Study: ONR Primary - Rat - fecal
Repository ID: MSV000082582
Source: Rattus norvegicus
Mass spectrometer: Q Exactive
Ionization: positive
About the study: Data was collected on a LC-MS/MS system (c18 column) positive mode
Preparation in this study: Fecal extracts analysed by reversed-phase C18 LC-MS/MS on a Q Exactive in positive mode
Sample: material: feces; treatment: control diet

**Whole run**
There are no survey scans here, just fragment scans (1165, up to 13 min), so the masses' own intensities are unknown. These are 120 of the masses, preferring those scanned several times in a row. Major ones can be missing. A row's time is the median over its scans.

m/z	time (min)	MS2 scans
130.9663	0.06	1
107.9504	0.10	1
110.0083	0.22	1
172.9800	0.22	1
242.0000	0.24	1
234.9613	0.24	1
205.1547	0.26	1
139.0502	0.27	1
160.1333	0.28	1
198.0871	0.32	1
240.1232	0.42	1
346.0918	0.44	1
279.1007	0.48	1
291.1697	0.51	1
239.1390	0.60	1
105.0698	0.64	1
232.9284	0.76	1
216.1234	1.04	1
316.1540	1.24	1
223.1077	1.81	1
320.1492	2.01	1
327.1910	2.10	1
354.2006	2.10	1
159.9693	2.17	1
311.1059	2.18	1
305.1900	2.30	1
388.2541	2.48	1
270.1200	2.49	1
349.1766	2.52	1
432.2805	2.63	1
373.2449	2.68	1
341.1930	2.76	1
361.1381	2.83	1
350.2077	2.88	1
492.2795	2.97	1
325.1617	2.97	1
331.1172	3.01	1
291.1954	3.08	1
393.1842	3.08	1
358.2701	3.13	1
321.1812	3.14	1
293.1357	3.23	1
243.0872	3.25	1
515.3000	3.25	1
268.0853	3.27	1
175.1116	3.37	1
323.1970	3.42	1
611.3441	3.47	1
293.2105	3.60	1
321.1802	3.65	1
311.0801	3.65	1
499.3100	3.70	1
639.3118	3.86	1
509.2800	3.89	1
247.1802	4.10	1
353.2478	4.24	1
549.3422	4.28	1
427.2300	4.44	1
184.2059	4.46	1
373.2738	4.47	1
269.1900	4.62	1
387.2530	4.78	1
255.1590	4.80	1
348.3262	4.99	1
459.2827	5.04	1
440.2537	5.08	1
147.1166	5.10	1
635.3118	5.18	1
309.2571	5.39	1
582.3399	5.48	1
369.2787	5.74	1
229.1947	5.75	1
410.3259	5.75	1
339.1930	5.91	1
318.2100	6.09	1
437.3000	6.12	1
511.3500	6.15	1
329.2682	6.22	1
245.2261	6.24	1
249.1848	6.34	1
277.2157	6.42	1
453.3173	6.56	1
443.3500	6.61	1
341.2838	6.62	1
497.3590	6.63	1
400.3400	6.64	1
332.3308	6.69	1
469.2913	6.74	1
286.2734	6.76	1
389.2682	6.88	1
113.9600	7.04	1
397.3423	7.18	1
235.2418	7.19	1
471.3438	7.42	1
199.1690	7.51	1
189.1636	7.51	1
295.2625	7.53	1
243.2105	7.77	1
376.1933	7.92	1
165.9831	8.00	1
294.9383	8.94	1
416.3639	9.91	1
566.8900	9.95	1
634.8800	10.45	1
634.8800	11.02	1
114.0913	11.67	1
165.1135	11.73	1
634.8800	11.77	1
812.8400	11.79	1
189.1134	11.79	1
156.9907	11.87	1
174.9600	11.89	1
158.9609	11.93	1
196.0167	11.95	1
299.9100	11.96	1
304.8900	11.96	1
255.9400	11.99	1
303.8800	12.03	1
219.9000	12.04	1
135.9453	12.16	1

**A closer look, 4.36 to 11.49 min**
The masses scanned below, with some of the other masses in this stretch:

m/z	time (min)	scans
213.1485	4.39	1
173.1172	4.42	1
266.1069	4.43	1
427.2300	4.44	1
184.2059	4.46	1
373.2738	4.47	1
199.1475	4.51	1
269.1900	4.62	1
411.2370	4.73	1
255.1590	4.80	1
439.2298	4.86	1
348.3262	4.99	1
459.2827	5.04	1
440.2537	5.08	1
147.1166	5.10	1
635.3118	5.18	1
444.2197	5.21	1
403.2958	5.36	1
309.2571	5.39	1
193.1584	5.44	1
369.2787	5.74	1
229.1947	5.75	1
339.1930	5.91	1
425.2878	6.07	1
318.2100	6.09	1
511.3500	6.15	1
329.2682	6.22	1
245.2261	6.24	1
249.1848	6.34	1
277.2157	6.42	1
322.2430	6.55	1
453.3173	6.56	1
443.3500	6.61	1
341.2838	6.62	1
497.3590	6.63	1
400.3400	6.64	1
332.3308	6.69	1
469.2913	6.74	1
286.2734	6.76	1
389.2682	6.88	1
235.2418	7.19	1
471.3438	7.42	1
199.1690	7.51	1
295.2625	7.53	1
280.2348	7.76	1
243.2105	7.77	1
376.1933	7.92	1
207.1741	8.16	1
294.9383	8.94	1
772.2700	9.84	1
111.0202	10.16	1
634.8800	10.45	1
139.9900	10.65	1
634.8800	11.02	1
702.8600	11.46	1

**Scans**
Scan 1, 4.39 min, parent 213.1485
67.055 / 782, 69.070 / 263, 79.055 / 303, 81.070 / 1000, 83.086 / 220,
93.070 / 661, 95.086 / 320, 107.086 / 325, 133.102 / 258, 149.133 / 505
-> Composition C12H21O3+; not identified further.
Peaks: m/z 67.055 C5H7+ | m/z 69.070 C5H9+ | m/z 79.055 C6H7+ | m/z 81.070 C6H9+ | m/z 83.086 C6H11+ | m/z 93.070 C7H9+ | m/z 95.086 C7H11+ | m/z 107.086 C8H11+ | m/z 133.102 C10H13+ | m/z 149.133 C11H17+

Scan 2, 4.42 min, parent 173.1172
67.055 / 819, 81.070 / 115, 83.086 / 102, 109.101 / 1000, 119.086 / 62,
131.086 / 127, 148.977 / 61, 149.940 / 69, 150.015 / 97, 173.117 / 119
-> C9H17O3+; most likely C9H16O3 as [M+H]+. No structure assigned.
Peaks: m/z 67.055 C5H7+ | m/z 81.070 C6H9+ | m/z 83.086 C6H11+ | m/z 109.101 C8H13+ | m/z 119.086 C9H11+ | m/z 173.117 C9H17O3+ precursor

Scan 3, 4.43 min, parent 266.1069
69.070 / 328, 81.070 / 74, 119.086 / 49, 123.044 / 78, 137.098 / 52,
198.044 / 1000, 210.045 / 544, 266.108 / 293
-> C11H16N5OS+; most likely C11H15N5OS as [M+H]+. No structure assigned. Class: Imidazopyrimidines.
Candidates for C11H15N5OS [M+H]+, with the chance of each: CSc1nc(NCC=C(C)C)c2[nH]c(=O)[nH]c2n1 (in silico) 14% | something else 86%
Peaks: m/z 69.070 C5H9+ | m/z 81.070 C6H9+ | m/z 198.044 C6H8N5OS+ | m/z 210.045 C7H8N5OS+ | m/z 266.108 C11H16N5OS+ precursor

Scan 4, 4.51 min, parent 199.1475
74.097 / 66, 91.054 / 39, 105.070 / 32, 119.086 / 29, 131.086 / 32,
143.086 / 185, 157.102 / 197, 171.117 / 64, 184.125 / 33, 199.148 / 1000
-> Composition C15H19+; not identified further.
Peaks: m/z 91.054 C7H7+ | m/z 105.070 C8H9+ | m/z 119.086 C9H11+ | m/z 131.086 C10H11+ | m/z 143.086 C11H11+ | m/z 157.102 C12H13+ | m/z 171.117 C13H15+ | m/z 184.125 C14H16+• | m/z 199.148 C15H19+ precursor

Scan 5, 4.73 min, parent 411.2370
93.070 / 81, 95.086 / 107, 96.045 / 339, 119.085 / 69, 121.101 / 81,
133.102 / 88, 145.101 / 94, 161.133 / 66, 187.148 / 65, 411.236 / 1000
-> Best ion formula, uncertain: C22H35O7+. This ion alone may not settle the call.
Peaks: m/z 93.070 C7H9+ | m/z 95.086 C7H11+ | m/z 119.085 C9H11+ | m/z 121.101 C9H13+ | m/z 133.102 C10H13+ | m/z 145.101 C11H13+ | m/z 161.133 C12H17+ | m/z 187.148 C14H19+ | m/z 411.236 C22H35O7+ precursor

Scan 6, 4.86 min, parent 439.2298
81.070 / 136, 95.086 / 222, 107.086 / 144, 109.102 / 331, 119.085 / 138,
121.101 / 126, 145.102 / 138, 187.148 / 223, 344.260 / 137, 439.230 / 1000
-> C21H36NaO8+; most likely C21H36O8 as [M+Na]+. No structure assigned.
Peaks: m/z 81.070 C6H9+ | m/z 95.086 C7H11+ | m/z 107.086 C8H11+ | m/z 109.102 C8H13+ | m/z 119.085 C9H11+ | m/z 121.101 C9H13+ | m/z 145.102 C11H13+ | m/z 187.148 C14H19+ | m/z 439.230 C21H36NaO8+ precursor

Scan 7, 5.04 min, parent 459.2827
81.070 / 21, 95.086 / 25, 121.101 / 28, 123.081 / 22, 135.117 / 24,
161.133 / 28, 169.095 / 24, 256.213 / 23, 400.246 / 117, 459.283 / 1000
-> Low-mass fragments fit 161.133 C12H17+, 135.117 C10H15+, 123.081 C8H11O+, 121.101 C9H13+, 95.086 C7H11+, 81.070 C6H9+.

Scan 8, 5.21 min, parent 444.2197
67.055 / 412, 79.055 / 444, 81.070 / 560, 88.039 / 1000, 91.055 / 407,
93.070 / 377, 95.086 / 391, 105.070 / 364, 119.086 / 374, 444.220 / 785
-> Tentative formulas, best first: C25H34NO4S+, score 0.83. Top candidate: [M+H]+ of C25H33NO4S. Under C25H34NO4S+: fragment formulas: 119.086 C9H11+, 105.070 C8H9+, 95.086 C7H11+, 93.070 C7H9+, 91.055 C7H7+, 88.039 C3H6NO2+, 81.070 C6H9+, 79.055 C6H7+, 67.055 C5H7+.

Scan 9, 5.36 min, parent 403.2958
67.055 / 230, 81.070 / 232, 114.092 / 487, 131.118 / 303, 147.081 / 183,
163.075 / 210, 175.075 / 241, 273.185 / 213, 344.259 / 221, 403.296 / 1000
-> Best ion formula, uncertain: C24H39N2O3+.
Peaks: m/z 67.055 C5H7+ | m/z 81.070 C6H9+ | m/z 114.092 C6H12NO+ | m/z 131.118 C6H15N2O+ | m/z 147.081 C10H11O+ | m/z 163.075 C10H11O2+ | m/z 175.075 C11H11O2+ | m/z 273.185 C18H25O2+ | m/z 344.259 C22H34NO2+ | m/z 403.296 C24H39N2O3+ precursor

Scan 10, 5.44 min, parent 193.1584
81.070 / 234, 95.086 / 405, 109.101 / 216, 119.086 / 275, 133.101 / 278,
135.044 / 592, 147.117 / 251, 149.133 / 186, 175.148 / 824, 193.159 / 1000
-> C13H21O+; most likely C13H20O as [M+H]+. No structure assigned.
Peaks: m/z 81.070 C6H9+ | m/z 95.086 C7H11+ | m/z 109.101 C8H13+ | m/z 119.086 C9H11+ | m/z 133.101 C10H13+ | m/z 147.117 C11H15+ | m/z 149.133 C11H17+ | m/z 175.148 C13H19+ | m/z 193.159 C13H21O+ precursor

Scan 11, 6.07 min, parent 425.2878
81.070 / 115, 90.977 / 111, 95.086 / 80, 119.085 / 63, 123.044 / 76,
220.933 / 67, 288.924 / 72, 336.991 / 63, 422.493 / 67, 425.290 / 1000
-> Best ion formula, uncertain: C24H41O6+. This scan alone may not settle the call.

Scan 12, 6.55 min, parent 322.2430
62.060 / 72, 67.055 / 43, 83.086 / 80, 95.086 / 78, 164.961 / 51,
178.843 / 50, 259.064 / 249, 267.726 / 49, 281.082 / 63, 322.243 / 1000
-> Low-mass fragments fit 95.086 C7H11+, 83.086 C6H11+, 67.055 C5H7+, 62.060 C2H8NO+.

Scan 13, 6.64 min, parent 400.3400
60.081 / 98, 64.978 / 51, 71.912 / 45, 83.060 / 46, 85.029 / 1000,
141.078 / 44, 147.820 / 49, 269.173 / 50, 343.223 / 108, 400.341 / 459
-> Best ion formula, uncertain: C23H46NO4+. This scan alone may not settle the call.
Peaks: m/z 60.081 C3H10N+ | m/z 85.029 C4H5O2+ | m/z 400.341 C23H46NO4+ precursor

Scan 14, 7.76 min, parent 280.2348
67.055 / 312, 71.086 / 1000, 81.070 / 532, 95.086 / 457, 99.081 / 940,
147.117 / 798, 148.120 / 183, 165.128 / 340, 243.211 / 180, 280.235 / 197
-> Low-mass fragments fit 99.081 C6H11O+, 71.086 C5H11+, 67.055 C5H7+.

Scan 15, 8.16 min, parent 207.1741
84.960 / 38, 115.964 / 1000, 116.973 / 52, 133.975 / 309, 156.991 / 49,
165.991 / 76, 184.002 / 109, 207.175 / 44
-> Best ion formula, uncertain: C14H23O+. The call may need more than this one scan. Some main peaks are unassigned, so the spectrum may be mixed.

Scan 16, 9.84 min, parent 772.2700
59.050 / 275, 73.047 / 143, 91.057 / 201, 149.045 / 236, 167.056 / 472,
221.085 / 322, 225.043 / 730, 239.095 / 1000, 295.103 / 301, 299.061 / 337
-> Reads as siloxane background ion.

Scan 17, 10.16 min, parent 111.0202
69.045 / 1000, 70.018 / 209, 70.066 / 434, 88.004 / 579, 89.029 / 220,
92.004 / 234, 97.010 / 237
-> Unassigned.

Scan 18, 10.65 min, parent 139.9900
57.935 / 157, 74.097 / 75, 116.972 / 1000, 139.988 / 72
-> Reads as inorganic or metal-containing ion.

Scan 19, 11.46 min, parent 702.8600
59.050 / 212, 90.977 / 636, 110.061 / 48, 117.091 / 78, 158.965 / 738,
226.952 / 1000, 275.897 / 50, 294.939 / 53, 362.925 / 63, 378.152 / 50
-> Low-mass fragments fit 117.091 C6H13O2+, 59.050 C3H7O+.

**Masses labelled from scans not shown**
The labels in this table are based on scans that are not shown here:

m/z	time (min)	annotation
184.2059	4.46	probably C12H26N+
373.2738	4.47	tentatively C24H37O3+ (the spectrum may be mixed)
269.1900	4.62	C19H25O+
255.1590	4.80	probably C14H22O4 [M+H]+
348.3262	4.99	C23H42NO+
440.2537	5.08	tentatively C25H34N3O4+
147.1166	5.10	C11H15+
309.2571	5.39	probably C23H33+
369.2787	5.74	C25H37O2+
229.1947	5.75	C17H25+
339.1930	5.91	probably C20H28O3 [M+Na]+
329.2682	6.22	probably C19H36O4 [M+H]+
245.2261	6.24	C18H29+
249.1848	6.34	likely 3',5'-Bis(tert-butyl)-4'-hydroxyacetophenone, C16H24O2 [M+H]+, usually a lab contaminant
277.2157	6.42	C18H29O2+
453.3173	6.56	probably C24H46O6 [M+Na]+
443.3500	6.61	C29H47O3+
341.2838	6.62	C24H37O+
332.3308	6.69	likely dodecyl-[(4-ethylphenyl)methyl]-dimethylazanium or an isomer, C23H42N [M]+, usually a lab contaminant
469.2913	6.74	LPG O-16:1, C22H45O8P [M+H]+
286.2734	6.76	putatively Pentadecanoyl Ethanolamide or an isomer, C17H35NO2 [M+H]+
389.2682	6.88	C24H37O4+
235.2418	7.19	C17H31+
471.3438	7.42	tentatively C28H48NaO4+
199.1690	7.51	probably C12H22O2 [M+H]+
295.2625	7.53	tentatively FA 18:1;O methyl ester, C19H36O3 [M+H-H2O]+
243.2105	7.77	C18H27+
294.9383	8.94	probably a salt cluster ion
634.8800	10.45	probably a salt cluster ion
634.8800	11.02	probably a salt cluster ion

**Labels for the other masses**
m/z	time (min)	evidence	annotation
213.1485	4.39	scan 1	C12H21O3+
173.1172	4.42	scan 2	probably C9H16O3 [M+H]+
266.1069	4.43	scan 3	probably C11H15N5OS [M+H]+
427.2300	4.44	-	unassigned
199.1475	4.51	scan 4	C15H19+
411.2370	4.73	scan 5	tentatively C22H35O7+
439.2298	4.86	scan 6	probably C21H36O8 [M+Na]+
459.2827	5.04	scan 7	unassigned
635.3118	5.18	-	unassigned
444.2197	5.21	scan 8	unassigned
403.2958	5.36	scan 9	tentatively C24H39N2O3+
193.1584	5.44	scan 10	probably C13H20O [M+H]+
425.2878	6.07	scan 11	tentatively C24H41O6+
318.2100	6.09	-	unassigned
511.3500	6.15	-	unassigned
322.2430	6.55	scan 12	unassigned
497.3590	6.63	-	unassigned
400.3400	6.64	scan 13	tentatively C23H46NO4+
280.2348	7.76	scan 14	unassigned
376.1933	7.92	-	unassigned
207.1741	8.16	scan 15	tentatively C14H23O+ (the spectrum may be mixed)
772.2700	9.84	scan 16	probably a siloxane background ion
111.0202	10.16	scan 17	unassigned
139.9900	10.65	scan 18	probably an inorganic or metal-containing ion
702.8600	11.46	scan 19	unassigned